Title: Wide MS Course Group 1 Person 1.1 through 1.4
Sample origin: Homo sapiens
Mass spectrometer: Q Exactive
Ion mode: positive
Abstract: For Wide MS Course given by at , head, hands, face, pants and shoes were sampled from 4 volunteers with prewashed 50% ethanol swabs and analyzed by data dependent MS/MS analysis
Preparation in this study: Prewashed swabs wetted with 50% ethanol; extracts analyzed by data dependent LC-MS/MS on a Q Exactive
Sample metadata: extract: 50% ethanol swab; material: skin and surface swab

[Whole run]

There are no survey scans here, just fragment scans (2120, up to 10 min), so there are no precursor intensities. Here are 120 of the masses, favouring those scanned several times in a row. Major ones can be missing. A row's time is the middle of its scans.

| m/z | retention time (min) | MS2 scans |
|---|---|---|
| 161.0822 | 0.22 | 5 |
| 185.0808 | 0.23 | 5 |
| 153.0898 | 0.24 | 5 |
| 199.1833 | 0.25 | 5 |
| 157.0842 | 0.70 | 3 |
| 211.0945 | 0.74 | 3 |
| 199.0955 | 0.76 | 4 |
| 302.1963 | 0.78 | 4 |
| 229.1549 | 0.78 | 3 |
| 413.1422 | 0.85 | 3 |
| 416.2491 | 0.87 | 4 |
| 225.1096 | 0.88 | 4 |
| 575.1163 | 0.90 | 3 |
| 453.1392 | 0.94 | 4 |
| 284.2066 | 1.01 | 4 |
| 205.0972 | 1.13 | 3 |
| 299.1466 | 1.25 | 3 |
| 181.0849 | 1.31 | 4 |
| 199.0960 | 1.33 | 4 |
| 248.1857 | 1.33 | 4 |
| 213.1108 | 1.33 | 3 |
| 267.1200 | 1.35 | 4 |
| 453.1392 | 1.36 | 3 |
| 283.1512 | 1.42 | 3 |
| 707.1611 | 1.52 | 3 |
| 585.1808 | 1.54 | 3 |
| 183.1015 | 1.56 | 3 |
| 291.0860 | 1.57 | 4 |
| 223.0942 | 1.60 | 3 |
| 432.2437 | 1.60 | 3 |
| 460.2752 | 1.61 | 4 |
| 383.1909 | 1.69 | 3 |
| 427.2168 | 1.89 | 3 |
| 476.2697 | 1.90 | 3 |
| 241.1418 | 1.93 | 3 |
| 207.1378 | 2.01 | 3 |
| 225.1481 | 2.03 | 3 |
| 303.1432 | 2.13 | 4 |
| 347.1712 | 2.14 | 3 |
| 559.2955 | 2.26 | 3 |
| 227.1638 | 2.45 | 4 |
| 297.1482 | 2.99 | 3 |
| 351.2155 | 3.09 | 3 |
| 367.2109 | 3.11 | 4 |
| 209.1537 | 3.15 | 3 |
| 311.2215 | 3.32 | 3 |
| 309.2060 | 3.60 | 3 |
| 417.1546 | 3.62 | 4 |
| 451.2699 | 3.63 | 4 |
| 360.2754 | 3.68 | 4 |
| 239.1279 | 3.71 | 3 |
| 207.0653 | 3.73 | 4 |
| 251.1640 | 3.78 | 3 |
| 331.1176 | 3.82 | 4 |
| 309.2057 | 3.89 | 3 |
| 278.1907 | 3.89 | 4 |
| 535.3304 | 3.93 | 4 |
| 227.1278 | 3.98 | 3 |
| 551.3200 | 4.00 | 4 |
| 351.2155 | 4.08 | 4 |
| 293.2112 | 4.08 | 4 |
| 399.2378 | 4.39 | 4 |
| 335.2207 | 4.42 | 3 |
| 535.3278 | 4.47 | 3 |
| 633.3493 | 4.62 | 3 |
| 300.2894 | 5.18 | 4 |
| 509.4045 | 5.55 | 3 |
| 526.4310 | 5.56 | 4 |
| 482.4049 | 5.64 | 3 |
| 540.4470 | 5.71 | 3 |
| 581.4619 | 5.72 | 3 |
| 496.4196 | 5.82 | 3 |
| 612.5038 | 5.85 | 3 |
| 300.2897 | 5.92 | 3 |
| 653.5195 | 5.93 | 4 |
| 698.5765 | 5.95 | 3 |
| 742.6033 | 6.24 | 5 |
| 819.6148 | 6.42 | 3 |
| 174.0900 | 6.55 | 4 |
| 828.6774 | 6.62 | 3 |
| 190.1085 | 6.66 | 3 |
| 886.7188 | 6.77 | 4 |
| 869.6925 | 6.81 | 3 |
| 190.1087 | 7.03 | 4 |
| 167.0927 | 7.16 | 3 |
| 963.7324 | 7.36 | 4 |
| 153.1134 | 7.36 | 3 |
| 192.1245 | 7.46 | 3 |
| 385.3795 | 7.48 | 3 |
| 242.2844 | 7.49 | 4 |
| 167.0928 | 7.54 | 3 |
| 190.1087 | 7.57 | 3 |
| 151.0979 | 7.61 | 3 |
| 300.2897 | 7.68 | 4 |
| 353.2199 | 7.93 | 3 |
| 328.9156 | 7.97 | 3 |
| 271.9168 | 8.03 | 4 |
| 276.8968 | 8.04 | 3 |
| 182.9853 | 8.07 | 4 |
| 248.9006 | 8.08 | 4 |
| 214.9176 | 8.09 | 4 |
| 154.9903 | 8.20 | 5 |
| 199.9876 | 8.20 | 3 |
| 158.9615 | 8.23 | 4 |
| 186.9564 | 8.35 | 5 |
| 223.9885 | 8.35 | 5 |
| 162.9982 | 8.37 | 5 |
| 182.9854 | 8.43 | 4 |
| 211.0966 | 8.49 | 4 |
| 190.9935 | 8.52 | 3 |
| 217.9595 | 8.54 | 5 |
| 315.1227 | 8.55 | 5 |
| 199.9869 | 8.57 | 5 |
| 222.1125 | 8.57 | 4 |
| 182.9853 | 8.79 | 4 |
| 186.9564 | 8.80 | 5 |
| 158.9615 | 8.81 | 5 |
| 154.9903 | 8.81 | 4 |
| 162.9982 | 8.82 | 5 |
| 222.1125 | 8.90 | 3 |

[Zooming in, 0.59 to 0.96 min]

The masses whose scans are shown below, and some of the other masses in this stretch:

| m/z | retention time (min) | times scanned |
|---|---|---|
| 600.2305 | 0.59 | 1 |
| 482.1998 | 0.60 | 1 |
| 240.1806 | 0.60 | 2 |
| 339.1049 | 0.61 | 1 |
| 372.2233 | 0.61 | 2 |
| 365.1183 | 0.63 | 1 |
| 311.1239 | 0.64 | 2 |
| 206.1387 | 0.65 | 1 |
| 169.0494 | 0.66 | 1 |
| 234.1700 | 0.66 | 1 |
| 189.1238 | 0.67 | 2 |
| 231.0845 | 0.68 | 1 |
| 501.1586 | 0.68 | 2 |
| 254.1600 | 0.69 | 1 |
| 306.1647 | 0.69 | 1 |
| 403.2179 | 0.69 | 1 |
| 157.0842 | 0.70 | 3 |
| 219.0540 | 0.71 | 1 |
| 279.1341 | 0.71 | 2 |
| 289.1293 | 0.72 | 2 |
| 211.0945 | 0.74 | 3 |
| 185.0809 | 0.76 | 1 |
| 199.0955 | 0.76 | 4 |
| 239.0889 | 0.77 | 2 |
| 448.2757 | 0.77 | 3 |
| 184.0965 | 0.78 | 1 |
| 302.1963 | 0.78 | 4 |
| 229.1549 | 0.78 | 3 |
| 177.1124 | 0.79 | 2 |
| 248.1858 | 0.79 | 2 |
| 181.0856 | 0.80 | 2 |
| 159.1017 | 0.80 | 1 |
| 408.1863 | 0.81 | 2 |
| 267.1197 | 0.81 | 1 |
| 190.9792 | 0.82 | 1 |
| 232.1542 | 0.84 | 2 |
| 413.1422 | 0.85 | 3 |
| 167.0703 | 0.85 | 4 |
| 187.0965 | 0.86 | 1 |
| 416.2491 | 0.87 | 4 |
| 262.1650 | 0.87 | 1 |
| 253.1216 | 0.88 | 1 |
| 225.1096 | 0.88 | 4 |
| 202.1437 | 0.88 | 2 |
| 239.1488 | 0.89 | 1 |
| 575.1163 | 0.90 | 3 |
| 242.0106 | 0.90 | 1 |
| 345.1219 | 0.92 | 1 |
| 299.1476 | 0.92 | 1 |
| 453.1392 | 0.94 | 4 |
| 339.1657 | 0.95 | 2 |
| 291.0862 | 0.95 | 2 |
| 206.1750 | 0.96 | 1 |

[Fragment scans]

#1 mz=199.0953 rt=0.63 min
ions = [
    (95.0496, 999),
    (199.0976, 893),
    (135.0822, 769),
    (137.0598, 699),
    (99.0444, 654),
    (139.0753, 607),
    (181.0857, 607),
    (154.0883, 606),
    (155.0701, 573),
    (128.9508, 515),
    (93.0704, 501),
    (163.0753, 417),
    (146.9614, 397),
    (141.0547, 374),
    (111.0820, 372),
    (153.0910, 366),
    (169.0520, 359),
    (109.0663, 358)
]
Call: Neutral losses: H2O to 181.0857, 2 H2O to 163.0753, CH2O2 to 153.0910, C2H4O2 to 139.0753. Small ions: 141.0547 C7H9O3+, 99.0444 C5H7O2+, 95.0496 C6H7O+, 93.0704 C7H9+.

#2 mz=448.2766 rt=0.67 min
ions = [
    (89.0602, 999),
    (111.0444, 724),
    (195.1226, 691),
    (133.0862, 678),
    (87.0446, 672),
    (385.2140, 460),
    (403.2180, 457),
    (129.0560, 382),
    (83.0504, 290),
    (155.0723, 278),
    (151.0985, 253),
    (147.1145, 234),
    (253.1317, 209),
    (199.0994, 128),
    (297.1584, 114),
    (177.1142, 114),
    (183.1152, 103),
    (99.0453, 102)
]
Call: Small ions: 133.0862 C6H13O3+, 111.0444 C6H7O2+, 89.0602 C4H9O2+, 87.0446 C4H7O2+. Often a marker: 133.0862 (polyethylene glycol unit), 89.0602 (polyethylene glycol unit); isomers are possible.

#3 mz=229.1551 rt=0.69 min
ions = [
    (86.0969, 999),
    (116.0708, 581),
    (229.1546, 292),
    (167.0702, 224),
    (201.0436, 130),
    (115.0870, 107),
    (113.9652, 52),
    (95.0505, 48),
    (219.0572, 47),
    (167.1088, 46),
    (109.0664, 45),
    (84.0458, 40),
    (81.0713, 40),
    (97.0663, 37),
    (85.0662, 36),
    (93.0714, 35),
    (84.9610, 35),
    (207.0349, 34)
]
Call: Ion C11H21N2O3+, likely [M+H]+ of C11H20N2O3; structure open. A better scan would help confirm this.
Annotated peaks: 86.0969 C5H12N+; 115.0870 C5H11N2O+; 116.0708 C5H10NO2+; 229.1546 C11H21N2O3+ (precursor)

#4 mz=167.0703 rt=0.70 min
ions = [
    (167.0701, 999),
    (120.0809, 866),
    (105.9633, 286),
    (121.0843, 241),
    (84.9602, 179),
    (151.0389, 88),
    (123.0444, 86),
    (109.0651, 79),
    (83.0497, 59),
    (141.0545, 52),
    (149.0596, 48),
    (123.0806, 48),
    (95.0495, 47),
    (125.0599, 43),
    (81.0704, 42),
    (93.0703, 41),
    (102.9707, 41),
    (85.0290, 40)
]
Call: Small ions: 123.0806 C8H11O+, 123.0444 C7H7O2+, 109.0651 C7H9O+, 95.0495 C6H7O+, 83.0497 C5H7O+.

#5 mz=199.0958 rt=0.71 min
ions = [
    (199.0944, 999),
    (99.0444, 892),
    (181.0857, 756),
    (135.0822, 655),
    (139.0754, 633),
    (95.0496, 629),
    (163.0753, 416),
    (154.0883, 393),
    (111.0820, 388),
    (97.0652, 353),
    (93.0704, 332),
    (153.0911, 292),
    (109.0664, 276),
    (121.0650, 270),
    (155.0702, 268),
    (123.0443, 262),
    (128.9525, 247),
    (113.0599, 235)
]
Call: Neutral losses: H2O to 181.0857, 2 H2O to 163.0753, CH2O2 to 153.0911, C2H4O2 to 139.0754. Small ions: 155.0702 C8H11O3+, 123.0443 C7H7O2+, 121.0650 C8H9O+, 113.0599 C6H9O2+, 99.0444 C5H7O2+, 97.0652 C6H9O+, 95.0496 C6H7O+, 93.0704 C7H9+.

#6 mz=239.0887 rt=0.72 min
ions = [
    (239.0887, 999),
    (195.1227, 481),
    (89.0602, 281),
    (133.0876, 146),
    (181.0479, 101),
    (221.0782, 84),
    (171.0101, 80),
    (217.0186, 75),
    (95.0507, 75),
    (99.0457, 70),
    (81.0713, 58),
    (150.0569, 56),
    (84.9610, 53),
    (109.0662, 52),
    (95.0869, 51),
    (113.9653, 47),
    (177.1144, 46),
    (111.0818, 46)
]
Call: Composition C10H16NaO5+; not identified further. Another ion of the same compound would help confirm this.

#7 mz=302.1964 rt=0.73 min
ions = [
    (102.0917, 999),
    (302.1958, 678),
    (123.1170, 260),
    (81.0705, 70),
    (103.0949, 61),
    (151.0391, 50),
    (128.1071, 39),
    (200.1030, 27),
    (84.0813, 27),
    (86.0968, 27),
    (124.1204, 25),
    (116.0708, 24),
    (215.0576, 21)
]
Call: Tentatively CC1(C)CC(OC(=O)CCC(=O)O)CC(C)(C)N1CCO (C15H27NO5, [M+H]+).
Candidates for C15H27NO5 [M+H]+, with the chance of each: CC1(C)CC(OC(=O)CCC(=O)O)CC(C)(C)N1CCO: 65%; CC1(C)CC(O)CC(C)(C)N1CCOC(=O)CCC(=O)O: 5%; CCON1C(C)(C)CC(OC(=O)CCC(=O)O)CC1(C)C: 4%; CC(O)N1C(C)(C)CC(OC(=O)CCC(=O)O)CC1(C)C: 3%; something else: 23%
Annotated peaks: 81.0705 C6H9+; 102.0917 C5H12NO+; 123.1170 C9H15+; 151.0391 C8H7O3+; 302.1958 C15H28NO5+ (precursor)

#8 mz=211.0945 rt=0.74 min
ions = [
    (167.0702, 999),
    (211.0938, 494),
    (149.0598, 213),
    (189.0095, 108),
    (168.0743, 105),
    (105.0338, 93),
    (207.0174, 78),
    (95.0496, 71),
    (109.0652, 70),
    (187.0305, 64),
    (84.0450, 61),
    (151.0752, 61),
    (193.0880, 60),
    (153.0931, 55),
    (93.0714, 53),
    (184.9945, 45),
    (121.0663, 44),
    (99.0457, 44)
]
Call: Ion formula probably C9H16NaO4+. The call may need more than this one scan.

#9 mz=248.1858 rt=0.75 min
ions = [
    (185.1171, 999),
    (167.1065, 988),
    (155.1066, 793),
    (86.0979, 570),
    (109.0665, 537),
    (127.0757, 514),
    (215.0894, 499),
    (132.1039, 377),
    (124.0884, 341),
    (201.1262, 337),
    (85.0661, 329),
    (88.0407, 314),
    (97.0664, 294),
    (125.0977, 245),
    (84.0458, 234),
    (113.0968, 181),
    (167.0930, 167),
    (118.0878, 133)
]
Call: Ion formula probably C12H26NO4+. A better scan would help confirm this.

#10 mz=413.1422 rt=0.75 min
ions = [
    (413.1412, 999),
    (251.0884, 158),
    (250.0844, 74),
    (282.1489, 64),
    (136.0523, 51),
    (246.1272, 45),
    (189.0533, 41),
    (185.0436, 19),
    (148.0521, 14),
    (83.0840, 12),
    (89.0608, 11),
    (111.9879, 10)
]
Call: Ion C17H26NaO10+, likely [M+Na]+ of C17H26O10; structure open. A better scan would help confirm this.
Candidates for C17H26O10 [M+Na]+, with the chance of each: COc1cc(CC(O)CO)cc(OC)c1OC1OC(CO)C(O)C(O)C1O: 43%; something else: 57%
Annotated peaks: 136.0523 C8H8O2+•; 189.0533 C9H10NaO3+; 251.0884 C11H16NaO5+; 413.1412 C17H26NaO10+ (precursor)

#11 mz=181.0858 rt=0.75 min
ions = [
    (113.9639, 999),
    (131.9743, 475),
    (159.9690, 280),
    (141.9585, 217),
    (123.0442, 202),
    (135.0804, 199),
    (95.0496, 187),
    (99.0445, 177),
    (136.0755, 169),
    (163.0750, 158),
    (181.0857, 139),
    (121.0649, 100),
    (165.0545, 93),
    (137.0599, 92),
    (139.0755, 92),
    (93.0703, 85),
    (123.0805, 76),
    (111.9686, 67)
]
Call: Ion formula probably C10H13O3+. Much of the strong signal is not assigned to this ion.

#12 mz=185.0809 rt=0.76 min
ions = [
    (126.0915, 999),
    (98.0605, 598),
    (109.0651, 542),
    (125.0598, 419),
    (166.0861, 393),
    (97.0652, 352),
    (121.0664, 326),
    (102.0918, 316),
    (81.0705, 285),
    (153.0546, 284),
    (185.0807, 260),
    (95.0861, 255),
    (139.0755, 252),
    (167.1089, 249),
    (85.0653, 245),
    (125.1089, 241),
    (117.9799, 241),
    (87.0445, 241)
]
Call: Ion C9H13O4+, likely [M+H]+ of C9H12O4; structure open.

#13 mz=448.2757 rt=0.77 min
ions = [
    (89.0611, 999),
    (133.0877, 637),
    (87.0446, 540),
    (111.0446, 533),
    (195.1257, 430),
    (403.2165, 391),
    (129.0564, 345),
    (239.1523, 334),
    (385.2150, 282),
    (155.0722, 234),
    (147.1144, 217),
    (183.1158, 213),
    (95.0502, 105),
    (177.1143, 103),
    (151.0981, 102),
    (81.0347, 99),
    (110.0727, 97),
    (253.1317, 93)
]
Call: Small ions: 151.0981 C7H11N4+, 111.0446 C6H7O2+, 87.0446 C4H7O2+.

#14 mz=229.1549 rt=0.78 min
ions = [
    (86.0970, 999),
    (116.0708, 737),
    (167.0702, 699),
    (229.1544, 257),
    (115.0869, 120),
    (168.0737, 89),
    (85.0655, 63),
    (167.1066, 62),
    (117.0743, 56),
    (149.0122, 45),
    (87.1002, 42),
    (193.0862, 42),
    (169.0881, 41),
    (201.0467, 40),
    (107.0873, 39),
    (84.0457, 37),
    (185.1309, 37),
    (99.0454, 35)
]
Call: Ion C11H21N2O3+, likely [M+H]+ of C11H20N2O3; structure open. Likely class: Carboxylic acids and derivatives. A better scan would help confirm this.
Annotated peaks: 85.0655 C5H9O+; 86.0970 C5H12N+; 115.0869 C5H11N2O+; 116.0708 C5H10NO2+; 167.1066 C10H15O2+ (loss of CH6N2O); 229.1544 C11H21N2O3+ (precursor)

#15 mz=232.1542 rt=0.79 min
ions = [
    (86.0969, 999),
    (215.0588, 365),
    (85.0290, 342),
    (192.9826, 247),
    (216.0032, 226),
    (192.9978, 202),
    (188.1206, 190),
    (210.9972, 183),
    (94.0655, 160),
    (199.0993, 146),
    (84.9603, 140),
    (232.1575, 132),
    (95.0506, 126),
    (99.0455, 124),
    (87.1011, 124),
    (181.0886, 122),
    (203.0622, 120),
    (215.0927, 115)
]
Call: Composition C11H22NO4+; not identified further. Much of the strong signal is not assigned to this ion.

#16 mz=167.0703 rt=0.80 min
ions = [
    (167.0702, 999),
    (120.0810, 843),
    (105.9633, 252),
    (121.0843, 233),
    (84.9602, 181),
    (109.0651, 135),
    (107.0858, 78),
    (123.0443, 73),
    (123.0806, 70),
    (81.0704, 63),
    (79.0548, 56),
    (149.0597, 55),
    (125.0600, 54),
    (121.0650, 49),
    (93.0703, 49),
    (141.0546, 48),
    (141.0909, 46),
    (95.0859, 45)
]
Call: Small ions: 141.0546 C7H9O3+, 125.0600 C7H9O2+, 123.0806 C8H11O+, 123.0443 C7H7O2+, 121.0650 C8H9O+, 109.0651 C7H9O+, 107.0858 C8H11+, 95.0859 C7H11+, 93.0703 C7H9+, 81.0704 C6H9+, 79.0548 C6H7+.

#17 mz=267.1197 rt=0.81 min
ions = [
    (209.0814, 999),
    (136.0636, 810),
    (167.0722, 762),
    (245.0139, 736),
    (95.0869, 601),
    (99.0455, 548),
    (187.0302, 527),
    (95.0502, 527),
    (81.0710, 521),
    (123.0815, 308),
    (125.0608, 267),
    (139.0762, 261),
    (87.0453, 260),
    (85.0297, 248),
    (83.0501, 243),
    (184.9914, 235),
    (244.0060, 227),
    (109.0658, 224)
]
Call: Small ions: 139.0762 C8H11O2+.

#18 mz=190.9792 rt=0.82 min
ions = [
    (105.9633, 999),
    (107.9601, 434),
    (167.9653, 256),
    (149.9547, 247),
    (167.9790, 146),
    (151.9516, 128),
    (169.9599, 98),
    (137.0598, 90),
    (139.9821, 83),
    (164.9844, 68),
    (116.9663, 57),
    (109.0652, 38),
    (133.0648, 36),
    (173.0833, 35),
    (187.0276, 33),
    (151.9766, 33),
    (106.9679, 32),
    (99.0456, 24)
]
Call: Reads as inorganic or metal-containing ion.

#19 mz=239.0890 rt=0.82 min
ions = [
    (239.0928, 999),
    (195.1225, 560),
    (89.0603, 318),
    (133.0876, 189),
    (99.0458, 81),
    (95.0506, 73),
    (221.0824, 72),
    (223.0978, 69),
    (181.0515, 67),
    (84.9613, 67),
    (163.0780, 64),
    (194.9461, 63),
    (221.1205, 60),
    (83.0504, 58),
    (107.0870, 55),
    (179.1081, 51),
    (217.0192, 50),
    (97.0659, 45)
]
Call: Small ions: 89.0603 C4H9O2+. Often a marker: 89.0603 (polyethylene glycol unit); isomers are possible.

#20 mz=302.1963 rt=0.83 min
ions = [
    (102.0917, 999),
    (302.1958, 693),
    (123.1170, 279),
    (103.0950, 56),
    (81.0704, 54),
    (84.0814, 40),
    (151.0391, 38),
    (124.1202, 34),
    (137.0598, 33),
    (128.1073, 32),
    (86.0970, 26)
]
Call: Tentatively CC1(C)CC(OC(=O)CCC(=O)O)CC(C)(C)N1CCO (C15H27NO5, [M+H]+).
Candidates for C15H27NO5 [M+H]+, with the chance of each: CC1(C)CC(OC(=O)CCC(=O)O)CC(C)(C)N1CCO: 66%; CC1(C)CC(O)CC(C)(C)N1CCOC(=O)CCC(=O)O: 5%; CCON1C(C)(C)CC(OC(=O)CCC(=O)O)CC1(C)C: 4%; CC(O)N1C(C)(C)CC(OC(=O)CCC(=O)O)CC1(C)C: 3%; something else: 22%
Annotated peaks: 81.0704 C6H9+; 102.0917 C5H12NO+; 123.1170 C9H15+; 302.1958 C15H28NO5+ (precursor)

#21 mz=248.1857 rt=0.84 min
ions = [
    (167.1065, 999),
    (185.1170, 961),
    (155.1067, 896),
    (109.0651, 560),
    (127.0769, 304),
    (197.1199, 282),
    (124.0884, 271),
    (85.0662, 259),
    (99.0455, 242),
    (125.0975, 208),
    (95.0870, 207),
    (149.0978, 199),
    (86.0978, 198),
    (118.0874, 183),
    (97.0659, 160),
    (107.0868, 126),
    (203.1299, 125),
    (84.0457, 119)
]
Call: Ion C12H26NO4+, likely [M+NH4]+ of C12H22O4; structure open.
Annotated peaks: 109.0651 C7H9O+; 155.1067 C9H15O2+; 167.1065 C10H15O2+; 185.1170 C10H17O3+

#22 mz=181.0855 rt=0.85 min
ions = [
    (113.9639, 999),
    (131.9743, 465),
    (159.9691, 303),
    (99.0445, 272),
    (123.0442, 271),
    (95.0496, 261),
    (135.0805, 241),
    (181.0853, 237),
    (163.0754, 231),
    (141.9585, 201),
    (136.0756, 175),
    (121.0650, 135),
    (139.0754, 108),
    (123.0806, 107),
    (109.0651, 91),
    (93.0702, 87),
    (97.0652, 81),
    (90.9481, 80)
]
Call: Ion formula probably C10H13O3+. Much of the strong signal is not assigned to this ion.

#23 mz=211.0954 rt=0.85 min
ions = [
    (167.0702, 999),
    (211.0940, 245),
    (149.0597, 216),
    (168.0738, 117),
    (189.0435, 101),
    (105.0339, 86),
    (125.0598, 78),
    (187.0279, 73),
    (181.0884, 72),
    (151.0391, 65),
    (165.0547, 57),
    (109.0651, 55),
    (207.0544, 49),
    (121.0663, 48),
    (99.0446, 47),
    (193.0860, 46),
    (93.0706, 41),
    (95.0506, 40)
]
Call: Ion formula probably C11H15O4+. A better scan would help confirm this.
Annotated peaks: 93.0706 C7H9+; 99.0446 C5H7O2+; 105.0339 C7H5O+; 109.0651 C7H9O+; 125.0598 C7H9O2+ (loss of C4H6O2); 149.0597 C9H9O2+ (loss of C2H6O2); 151.0391 C8H7O3+ (loss of C3H8O); 165.0547 C9H9O3+ (loss of C2H6O); 167.0702 C9H11O3+ (loss of C2H4O); 193.0860 C11H13O3+ (loss of H2O)

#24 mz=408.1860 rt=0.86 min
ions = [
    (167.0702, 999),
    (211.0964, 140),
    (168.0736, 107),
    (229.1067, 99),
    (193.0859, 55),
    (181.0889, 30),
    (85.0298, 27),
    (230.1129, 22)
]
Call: Elutes with scan 10, and the two masses fit one molecule, C17H26O10, as [M+Na]+ there and [M+NH4]+ here. Tentatively COc1cc(CC(O)CO)cc(OC)c1OC1OC(CO)C(O)C(O)C1O or a related isomer (C17H26O10, [M+NH4]+).
Annotated peaks: 167.0702 C9H11O3+; 193.0859 C11H13O3+; 211.0964 C11H15O4+; 229.1067 C11H17O5+

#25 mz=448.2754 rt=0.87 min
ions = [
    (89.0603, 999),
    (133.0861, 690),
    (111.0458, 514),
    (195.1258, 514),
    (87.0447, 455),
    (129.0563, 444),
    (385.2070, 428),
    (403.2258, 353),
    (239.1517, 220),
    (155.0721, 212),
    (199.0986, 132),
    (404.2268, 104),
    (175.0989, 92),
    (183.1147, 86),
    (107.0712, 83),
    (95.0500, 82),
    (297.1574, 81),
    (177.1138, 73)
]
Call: Small ions: 133.0861 C6H13O3+, 89.0603 C4H9O2+, 87.0447 C4H7O2+. Often a marker: 133.0861 (polyethylene glycol unit), 89.0603 (polyethylene glycol unit); isomers are possible.

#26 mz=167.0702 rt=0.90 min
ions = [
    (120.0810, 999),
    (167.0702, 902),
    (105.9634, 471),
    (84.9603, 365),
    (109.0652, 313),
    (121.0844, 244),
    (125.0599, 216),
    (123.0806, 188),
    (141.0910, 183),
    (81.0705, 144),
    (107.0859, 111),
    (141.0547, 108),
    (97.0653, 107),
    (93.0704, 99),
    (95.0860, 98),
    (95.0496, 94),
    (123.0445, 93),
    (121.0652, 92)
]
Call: Neutral losses: C2H2O to 125.0599, CO2 to 123.0806, C3H2O3 to 81.0705. Small ions: 141.0547 C7H9O3+, 125.0599 C7H9O2+, 123.0806 C8H11O+, 123.0445 C7H7O2+, 121.0652 C8H9O+, 109.0652 C7H9O+, 107.0859 C8H11+, 97.0653 C6H9O+, 95.0860 C7H11+, 95.0496 C6H7O+, 93.0704 C7H9+, 81.0705 C6H9+.

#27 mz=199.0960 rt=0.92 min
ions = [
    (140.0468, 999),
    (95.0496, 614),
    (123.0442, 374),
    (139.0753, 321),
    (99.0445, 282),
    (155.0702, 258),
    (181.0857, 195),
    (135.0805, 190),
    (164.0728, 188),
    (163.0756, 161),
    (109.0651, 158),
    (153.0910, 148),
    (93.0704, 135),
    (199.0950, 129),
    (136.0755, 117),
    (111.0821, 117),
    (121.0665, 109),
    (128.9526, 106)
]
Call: Composition C10H15O4+; not identified further. A better scan would help confirm this.
Annotated peaks: 93.0704 C7H9+; 95.0496 C6H7O+; 99.0445 C5H7O2+; 109.0651 C7H9O+ (loss of C3H6O3); 123.0442 C7H7O2+ (loss of C3H8O2); 135.0805 C9H11O+ (loss of CH2O2 + H2O); 139.0753 C8H11O2+ (loss of C2H4O2); 140.0468 C7H8O3+•; 153.0910 C9H13O2+ (loss of CH2O2); 155.0702 C8H11O3+ (loss of C2H4O); 163.0756 C10H11O2+ (loss of 2 H2O); 181.0857 C10H13O3+ (loss of H2O); 199.0950 C10H15O4+ (precursor)

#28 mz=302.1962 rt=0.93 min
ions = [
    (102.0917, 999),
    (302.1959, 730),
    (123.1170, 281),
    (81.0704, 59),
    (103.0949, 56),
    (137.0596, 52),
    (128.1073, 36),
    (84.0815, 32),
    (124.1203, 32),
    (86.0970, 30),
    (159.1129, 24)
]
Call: Tentatively CC1(C)CC(OC(=O)CCC(=O)O)CC(C)(C)N1CCO (C15H27NO5, [M+H]+).
Candidates for C15H27NO5 [M+H]+, with the chance of each: CC1(C)CC(OC(=O)CCC(=O)O)CC(C)(C)N1CCO: 65%; CC1(C)CC(O)CC(C)(C)N1CCOC(=O)CCC(=O)O: 5%; CCON1C(C)(C)CC(OC(=O)CCC(=O)O)CC1(C)C: 4%; CC(O)N1C(C)(C)CC(OC(=O)CCC(=O)O)CC1(C)C: 3%; something else: 23%
Annotated peaks: 81.0704 C6H9+; 102.0917 C5H12NO+; 123.1170 C9H15+; 137.0596 C8H9O2+; 302.1959 C15H28NO5+ (precursor)

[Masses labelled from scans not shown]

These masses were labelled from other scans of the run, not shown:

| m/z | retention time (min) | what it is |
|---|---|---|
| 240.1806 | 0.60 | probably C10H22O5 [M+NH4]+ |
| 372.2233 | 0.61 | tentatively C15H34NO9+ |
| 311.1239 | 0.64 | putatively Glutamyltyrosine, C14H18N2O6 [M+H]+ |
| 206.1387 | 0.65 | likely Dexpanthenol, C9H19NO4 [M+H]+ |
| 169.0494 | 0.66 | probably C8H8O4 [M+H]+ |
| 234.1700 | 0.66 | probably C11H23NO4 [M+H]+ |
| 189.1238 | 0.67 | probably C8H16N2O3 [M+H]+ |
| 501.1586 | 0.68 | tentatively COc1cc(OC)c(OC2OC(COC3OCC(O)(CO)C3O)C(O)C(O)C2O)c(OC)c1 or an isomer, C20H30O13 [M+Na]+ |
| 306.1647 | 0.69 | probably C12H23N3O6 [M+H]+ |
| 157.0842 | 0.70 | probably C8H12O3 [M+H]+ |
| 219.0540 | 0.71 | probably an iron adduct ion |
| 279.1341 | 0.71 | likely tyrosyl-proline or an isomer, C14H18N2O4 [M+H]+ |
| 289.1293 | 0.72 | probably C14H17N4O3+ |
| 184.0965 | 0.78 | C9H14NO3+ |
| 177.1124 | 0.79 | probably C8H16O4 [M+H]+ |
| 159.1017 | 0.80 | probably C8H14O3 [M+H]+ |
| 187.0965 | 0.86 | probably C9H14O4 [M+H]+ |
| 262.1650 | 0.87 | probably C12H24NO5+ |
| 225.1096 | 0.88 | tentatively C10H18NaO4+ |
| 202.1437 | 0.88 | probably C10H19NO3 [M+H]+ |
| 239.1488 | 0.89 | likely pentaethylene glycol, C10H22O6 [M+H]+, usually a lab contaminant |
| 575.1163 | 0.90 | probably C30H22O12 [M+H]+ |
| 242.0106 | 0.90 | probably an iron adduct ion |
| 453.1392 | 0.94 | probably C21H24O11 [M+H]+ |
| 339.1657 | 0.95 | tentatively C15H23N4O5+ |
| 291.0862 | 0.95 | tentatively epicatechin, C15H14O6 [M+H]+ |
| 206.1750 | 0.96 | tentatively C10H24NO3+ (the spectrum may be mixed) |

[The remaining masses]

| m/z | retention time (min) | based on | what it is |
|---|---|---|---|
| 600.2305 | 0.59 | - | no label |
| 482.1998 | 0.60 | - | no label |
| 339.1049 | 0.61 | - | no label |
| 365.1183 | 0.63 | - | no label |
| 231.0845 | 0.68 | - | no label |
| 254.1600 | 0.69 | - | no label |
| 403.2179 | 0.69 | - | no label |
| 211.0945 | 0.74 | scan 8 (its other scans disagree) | tentatively C9H16NaO4+ |
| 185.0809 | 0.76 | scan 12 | probably C9H12O4 [M+H]+ |
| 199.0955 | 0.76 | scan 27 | probably C10H15O4+ |
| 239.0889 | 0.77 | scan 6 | probably C10H16NaO5+ |
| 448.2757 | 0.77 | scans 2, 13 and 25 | no label |
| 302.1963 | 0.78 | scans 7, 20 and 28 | tentatively CC1(C)CC(OC(=O)CCC(=O)O)CC(C)(C)N1CCO, C15H27NO5 [M+H]+, usually a lab contaminant |
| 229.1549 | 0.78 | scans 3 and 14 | probably C11H20N2O3 [M+H]+ |
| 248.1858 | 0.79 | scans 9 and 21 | probably C12H22O4 [M+NH4]+ |
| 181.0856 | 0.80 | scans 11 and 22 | tentatively C10H13O3+ (the spectrum may be mixed) |
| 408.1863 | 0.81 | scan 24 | tentatively COc1cc(CC(O)CO)cc(OC)c1OC1OC(CO)C(O)C(O)C1O or an isomer, C17H26O10 [M+NH4]+ |
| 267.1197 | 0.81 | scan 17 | no label |
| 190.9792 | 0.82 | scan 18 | probably an inorganic or metal-containing ion |
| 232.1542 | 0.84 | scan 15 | probably C11H22NO4+ (the spectrum may be mixed) |
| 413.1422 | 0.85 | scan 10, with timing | probably [M+Na]+ of the molecule that gives 408.1863 (tentatively COc1cc(CC(O)CO)cc(OC)c1OC1OC(CO)C(O)C(O)C1O or an isomer) |
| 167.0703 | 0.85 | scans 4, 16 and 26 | no label |
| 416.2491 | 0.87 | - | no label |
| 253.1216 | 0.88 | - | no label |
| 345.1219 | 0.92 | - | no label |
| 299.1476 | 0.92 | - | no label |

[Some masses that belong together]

- At 0.81 min, 2 masses probably come from one molecule, tentatively COc1cc(CC(O)CO)cc(OC)c1OC1OC(CO)C(O)C(O)C1O or an isomer (C17H26O10): 408.1863 [M+NH4]+ and 413.1422 [M+Na]+.